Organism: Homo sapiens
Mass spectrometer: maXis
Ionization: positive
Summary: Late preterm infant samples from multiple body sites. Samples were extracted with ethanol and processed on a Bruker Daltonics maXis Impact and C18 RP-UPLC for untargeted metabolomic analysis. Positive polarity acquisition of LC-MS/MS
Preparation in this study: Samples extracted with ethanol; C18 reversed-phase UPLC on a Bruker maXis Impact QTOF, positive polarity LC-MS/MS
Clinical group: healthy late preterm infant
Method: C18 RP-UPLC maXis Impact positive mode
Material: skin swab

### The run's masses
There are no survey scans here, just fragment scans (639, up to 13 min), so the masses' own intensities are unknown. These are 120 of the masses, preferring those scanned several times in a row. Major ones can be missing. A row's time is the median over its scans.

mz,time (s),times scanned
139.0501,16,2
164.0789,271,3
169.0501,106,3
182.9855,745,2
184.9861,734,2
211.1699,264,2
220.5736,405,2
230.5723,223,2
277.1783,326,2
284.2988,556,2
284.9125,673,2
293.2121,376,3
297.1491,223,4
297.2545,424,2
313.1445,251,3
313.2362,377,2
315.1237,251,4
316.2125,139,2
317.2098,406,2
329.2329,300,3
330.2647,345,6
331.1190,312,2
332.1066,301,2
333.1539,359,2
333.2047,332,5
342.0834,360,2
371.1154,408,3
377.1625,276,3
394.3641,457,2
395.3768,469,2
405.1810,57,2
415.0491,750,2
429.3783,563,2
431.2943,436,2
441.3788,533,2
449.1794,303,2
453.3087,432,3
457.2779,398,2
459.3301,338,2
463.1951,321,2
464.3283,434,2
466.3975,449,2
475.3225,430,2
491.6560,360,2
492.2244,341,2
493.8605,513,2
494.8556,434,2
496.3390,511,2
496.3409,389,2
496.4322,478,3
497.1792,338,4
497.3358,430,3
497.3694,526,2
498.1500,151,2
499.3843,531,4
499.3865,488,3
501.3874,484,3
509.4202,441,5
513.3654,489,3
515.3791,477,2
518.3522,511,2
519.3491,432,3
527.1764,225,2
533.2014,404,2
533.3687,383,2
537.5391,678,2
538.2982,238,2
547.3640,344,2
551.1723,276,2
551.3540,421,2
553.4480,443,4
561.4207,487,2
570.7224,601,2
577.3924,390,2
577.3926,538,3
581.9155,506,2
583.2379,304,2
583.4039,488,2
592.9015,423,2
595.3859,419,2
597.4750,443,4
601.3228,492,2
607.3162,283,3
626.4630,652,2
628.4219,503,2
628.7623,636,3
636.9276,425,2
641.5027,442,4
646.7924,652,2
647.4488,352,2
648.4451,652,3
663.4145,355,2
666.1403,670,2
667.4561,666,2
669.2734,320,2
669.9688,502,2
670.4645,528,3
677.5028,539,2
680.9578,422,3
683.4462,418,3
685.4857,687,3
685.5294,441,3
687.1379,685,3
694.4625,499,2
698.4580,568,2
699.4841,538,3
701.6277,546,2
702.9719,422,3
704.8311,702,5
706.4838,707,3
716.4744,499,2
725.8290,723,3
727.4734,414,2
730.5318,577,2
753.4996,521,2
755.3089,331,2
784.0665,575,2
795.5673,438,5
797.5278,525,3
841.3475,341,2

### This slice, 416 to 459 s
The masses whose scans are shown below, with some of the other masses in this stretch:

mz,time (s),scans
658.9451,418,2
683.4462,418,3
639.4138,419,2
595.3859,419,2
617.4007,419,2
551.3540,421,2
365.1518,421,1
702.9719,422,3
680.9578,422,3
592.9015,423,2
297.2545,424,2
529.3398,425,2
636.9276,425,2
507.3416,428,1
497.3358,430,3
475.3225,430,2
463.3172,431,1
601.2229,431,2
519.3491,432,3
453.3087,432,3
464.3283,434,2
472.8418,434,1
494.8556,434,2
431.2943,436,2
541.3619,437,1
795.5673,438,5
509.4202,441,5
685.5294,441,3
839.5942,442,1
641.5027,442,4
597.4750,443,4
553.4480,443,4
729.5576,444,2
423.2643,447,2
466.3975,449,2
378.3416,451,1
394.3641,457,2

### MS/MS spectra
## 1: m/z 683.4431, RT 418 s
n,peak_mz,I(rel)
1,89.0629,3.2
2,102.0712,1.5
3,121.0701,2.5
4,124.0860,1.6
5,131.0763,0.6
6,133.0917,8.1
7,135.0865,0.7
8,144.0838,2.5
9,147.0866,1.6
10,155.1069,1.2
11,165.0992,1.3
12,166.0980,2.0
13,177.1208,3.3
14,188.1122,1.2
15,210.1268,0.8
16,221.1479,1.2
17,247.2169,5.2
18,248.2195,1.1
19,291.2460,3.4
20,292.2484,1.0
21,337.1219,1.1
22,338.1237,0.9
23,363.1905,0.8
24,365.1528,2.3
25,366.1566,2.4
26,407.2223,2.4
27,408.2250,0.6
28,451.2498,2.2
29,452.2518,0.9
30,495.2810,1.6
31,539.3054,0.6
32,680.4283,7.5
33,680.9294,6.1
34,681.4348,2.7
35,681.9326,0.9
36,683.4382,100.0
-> Ion formula probably C35H64NaO11+. This scan alone may not settle the call.

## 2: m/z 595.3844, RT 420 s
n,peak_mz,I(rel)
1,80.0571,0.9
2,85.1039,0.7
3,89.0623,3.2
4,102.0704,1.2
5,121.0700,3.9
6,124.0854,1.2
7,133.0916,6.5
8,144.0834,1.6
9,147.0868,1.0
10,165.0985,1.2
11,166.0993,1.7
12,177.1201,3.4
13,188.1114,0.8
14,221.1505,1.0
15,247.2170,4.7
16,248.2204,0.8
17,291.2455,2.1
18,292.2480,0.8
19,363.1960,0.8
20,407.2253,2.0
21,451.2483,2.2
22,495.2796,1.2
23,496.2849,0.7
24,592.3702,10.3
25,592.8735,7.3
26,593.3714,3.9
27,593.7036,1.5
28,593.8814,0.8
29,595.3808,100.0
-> Ion formula probably C31H56NaO9+. This scan alone may not settle the call.

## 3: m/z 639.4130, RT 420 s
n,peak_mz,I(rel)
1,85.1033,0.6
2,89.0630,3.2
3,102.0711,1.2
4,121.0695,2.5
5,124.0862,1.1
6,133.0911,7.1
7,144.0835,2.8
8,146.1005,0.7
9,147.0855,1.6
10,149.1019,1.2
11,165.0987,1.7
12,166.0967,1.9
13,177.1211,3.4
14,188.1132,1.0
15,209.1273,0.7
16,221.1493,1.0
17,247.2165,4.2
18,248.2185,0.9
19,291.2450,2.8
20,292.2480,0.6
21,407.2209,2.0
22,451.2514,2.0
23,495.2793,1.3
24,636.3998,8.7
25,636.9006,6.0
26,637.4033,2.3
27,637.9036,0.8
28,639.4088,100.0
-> Ion formula probably C33H60NaO10+. This scan alone may not settle the call.

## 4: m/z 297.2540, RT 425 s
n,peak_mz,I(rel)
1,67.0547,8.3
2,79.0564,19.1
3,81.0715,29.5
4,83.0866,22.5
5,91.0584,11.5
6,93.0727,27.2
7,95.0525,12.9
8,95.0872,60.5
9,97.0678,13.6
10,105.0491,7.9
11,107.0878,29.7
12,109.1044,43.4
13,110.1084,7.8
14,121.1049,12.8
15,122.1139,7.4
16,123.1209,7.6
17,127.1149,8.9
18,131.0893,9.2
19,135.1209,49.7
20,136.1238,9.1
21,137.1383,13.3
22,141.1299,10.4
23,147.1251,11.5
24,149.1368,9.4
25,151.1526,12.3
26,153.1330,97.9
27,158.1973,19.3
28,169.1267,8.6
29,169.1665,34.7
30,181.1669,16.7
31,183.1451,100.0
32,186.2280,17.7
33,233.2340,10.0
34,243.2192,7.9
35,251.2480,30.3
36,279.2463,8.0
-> Precursor loses CH2O2 to 251.2480. By mass alone: 95.0872 C7H11+, 83.0866 C6H11+, 81.0715 C6H9+. Formula: undetermined. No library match.

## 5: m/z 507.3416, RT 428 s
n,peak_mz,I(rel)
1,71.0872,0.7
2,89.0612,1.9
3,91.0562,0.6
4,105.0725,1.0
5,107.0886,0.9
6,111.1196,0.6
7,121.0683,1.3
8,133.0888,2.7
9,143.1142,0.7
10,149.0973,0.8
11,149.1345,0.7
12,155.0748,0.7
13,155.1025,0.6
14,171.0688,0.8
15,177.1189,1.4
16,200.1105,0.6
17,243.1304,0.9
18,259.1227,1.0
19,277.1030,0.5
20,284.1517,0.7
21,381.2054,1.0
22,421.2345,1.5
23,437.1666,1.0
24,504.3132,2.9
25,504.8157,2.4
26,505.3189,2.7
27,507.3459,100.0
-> By mass alone: 149.1345 C11H17+, 89.0612 C4H9O2+, 71.0872 C5H11+. Possible markers: 89.0612 (polyethylene glycol unit). Formula: undetermined. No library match.

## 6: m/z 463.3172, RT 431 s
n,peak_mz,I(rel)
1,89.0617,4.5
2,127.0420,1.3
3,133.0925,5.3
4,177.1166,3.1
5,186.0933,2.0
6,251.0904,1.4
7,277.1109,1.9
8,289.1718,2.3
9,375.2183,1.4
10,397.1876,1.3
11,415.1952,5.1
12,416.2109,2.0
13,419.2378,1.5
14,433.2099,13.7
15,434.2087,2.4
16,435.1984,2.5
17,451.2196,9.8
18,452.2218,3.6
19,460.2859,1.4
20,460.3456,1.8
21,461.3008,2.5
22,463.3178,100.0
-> Ion formula probably C24H44N2NaO5+. This ion alone may not settle the call.

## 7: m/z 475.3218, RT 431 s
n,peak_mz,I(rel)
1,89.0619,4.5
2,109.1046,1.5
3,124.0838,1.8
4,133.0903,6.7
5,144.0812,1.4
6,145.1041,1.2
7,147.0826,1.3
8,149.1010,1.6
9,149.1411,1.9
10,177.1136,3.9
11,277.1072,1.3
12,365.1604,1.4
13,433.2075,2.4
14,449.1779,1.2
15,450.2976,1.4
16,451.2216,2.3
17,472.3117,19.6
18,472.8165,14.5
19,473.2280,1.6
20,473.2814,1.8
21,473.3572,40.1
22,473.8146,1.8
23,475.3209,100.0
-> Ion formula probably C27H43N2O5+. The call may need more than this one scan.

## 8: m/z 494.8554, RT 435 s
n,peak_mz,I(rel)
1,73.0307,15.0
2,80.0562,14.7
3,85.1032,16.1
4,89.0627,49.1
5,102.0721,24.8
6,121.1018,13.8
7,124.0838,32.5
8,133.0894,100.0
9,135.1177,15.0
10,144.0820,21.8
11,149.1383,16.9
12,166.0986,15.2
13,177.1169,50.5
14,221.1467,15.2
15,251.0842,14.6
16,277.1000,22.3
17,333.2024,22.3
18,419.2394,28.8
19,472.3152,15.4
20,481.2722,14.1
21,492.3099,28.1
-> By mass alone: 149.1383 C5H17N4O+, 135.1177 C10H15+, 85.1032 C6H13+. Formula: undetermined. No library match.

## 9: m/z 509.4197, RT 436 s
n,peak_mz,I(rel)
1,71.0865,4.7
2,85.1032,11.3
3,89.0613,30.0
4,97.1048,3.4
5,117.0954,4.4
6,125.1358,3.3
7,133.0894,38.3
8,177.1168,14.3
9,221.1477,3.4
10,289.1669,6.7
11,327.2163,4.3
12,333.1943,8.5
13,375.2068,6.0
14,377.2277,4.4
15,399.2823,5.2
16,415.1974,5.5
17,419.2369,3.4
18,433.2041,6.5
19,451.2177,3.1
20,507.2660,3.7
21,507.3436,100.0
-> By mass alone: 89.0613 C4H9O2+, 85.1032 C6H13+. Possible markers: 89.0613 (polyethylene glycol unit). Formula: undetermined. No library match.

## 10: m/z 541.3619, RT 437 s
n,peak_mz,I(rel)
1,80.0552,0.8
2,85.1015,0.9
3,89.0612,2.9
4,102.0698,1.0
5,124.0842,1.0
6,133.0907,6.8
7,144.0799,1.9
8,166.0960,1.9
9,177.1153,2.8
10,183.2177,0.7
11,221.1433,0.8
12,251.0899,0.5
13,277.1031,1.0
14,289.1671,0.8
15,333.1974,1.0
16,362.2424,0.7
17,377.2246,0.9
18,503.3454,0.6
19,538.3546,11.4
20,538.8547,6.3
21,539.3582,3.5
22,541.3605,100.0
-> By mass alone: 89.0612 C4H9O2+, 85.1015 C6H13+. Possible markers: 89.0612 (polyethylene glycol unit). Formula: undetermined. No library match.

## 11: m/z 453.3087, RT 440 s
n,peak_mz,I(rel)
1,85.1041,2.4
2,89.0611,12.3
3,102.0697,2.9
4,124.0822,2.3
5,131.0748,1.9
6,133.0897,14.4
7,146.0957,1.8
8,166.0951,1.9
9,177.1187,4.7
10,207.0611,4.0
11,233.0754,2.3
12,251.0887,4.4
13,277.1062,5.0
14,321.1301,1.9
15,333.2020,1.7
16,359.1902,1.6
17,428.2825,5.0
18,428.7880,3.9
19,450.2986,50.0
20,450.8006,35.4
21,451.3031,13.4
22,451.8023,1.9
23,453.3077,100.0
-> Ion formula probably C22H45O9+. The call may need more than this one scan.

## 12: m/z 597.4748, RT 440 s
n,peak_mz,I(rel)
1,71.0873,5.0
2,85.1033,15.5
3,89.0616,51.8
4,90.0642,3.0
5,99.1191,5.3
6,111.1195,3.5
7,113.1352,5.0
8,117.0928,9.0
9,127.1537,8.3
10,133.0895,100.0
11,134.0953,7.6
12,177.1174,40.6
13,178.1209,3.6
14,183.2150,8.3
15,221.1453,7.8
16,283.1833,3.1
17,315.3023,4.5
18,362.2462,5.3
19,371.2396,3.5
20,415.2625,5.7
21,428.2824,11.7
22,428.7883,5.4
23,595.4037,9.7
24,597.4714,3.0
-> By mass alone: 117.0928 C6H13O2+, 89.0616 C4H9O2+. Possible markers: 89.0616 (polyethylene glycol unit). Formula: undetermined. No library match.

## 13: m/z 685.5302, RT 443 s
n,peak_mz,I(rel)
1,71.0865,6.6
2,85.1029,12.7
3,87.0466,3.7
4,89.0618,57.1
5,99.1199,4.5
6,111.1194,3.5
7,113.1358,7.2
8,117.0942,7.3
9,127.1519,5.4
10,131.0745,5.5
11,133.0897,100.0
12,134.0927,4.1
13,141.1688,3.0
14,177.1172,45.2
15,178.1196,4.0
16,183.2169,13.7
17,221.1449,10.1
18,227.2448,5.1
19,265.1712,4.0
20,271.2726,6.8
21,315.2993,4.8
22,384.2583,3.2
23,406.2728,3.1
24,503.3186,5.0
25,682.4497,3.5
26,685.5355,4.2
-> By mass alone: 85.1029 C6H13+, 71.0865 C5H11+. Formula: undetermined. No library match.

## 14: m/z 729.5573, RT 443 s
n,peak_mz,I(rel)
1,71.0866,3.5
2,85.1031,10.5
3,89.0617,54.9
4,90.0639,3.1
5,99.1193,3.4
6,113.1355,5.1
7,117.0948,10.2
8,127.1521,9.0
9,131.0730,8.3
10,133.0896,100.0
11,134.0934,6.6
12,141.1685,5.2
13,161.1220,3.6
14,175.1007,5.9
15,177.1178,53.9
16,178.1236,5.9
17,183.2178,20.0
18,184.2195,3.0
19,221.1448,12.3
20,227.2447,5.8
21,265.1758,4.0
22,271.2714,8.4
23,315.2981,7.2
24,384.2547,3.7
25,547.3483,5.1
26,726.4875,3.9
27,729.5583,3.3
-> By mass alone: 89.0617 C4H9O2+, 85.1031 C6H13+. Possible markers: 89.0617 (polyethylene glycol unit). Formula: undetermined. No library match.

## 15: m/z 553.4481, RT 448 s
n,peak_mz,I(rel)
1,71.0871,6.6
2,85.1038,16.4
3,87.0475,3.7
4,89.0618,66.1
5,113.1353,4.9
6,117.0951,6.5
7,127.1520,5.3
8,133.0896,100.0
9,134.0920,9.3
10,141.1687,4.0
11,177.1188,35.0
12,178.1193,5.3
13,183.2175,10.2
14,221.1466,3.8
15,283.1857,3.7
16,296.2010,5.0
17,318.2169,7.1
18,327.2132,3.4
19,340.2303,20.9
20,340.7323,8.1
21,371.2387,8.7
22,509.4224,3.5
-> Ion formula probably C28H61N2O8+. This ion alone may not settle the call. Much of the strong signal is not assigned to this ion.

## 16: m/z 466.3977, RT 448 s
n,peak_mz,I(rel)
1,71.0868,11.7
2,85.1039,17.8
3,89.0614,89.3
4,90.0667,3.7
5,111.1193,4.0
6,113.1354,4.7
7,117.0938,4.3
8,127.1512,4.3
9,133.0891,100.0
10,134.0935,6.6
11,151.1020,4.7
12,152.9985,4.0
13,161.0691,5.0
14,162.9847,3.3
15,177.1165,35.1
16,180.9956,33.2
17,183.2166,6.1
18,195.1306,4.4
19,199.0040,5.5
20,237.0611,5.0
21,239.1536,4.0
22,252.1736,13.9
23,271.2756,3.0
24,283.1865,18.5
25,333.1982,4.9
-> By mass alone: 89.0614 C4H9O2+, 71.0868 C5H11+. Possible markers: 89.0614 (polyethylene glycol unit). Formula: undetermined. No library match.

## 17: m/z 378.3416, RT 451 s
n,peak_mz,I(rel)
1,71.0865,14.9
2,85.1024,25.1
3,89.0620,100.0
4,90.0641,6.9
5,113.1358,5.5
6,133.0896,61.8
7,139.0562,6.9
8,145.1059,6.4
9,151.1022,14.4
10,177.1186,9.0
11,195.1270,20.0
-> By mass alone: 85.1024 C6H13+, 71.0865 C5H11+. Formula: undetermined. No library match.

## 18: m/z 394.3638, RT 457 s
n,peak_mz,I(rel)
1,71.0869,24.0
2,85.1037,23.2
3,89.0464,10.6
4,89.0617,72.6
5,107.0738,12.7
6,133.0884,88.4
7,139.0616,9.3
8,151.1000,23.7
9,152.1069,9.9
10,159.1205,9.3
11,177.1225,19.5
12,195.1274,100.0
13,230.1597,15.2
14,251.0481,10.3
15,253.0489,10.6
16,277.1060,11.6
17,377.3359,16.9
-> Precursor loses NH3 to 377.3359. By mass alone: 89.0617 C4H9O2+, 71.0869 C5H11+. Possible markers: 89.0617 (polyethylene glycol unit). Formula: undetermined. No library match.

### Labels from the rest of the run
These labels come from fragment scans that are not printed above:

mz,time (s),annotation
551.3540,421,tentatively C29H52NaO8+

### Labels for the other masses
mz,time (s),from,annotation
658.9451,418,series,"likely an ethoxylated polymer, in a series 44.026 Da apart in neutral mass"
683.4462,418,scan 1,"tentatively C35H64NaO11+, in a PEG-type series, so probably a contaminant"
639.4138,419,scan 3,tentatively C33H60NaO10+
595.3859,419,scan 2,tentatively C31H56NaO9+
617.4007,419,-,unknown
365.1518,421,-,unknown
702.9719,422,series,"likely an ethoxylated polymer, in a series 44.026 Da apart in neutral mass"
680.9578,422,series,"likely an ethoxylated polymer, in a series 44.026 Da apart in neutral mass"
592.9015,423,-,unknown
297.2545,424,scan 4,unknown
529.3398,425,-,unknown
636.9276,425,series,"likely an ethoxylated polymer, in a series 44.026 Da apart in neutral mass"
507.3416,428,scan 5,unknown
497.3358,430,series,"likely an ethoxylated polymer, in a series 44.026 Da apart in neutral mass"
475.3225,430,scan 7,tentatively C27H43N2O5+
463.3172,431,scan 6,tentatively C24H44N2NaO5+
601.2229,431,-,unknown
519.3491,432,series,"likely an ethoxylated polymer, in a series 44.026 Da apart in neutral mass"
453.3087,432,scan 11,"tentatively C22H45O9+, in a PEG-type series, so probably a contaminant"
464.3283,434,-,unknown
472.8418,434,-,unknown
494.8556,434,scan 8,unknown
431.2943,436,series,"likely an ethoxylated polymer, in a series 44.026 Da apart in neutral mass"
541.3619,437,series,"likely an ethoxylated polymer, in a series 44.026 Da apart in neutral mass"
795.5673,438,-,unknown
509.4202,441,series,"likely an ethoxylated polymer, in a series 44.026 Da apart in neutral mass"
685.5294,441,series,"likely an ethoxylated polymer, in a series 44.026 Da apart in neutral mass"
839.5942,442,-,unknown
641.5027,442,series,"likely an ethoxylated polymer, in a series 44.026 Da apart in neutral mass"
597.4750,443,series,"likely an ethoxylated polymer, in a series 44.026 Da apart in neutral mass"
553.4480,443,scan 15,tentatively C28H61N2O8+ (the spectrum may be mixed)
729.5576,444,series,"likely an ethoxylated polymer, in a series 44.026 Da apart in neutral mass"
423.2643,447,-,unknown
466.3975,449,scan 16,unknown
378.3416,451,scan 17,unknown
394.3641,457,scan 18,unknown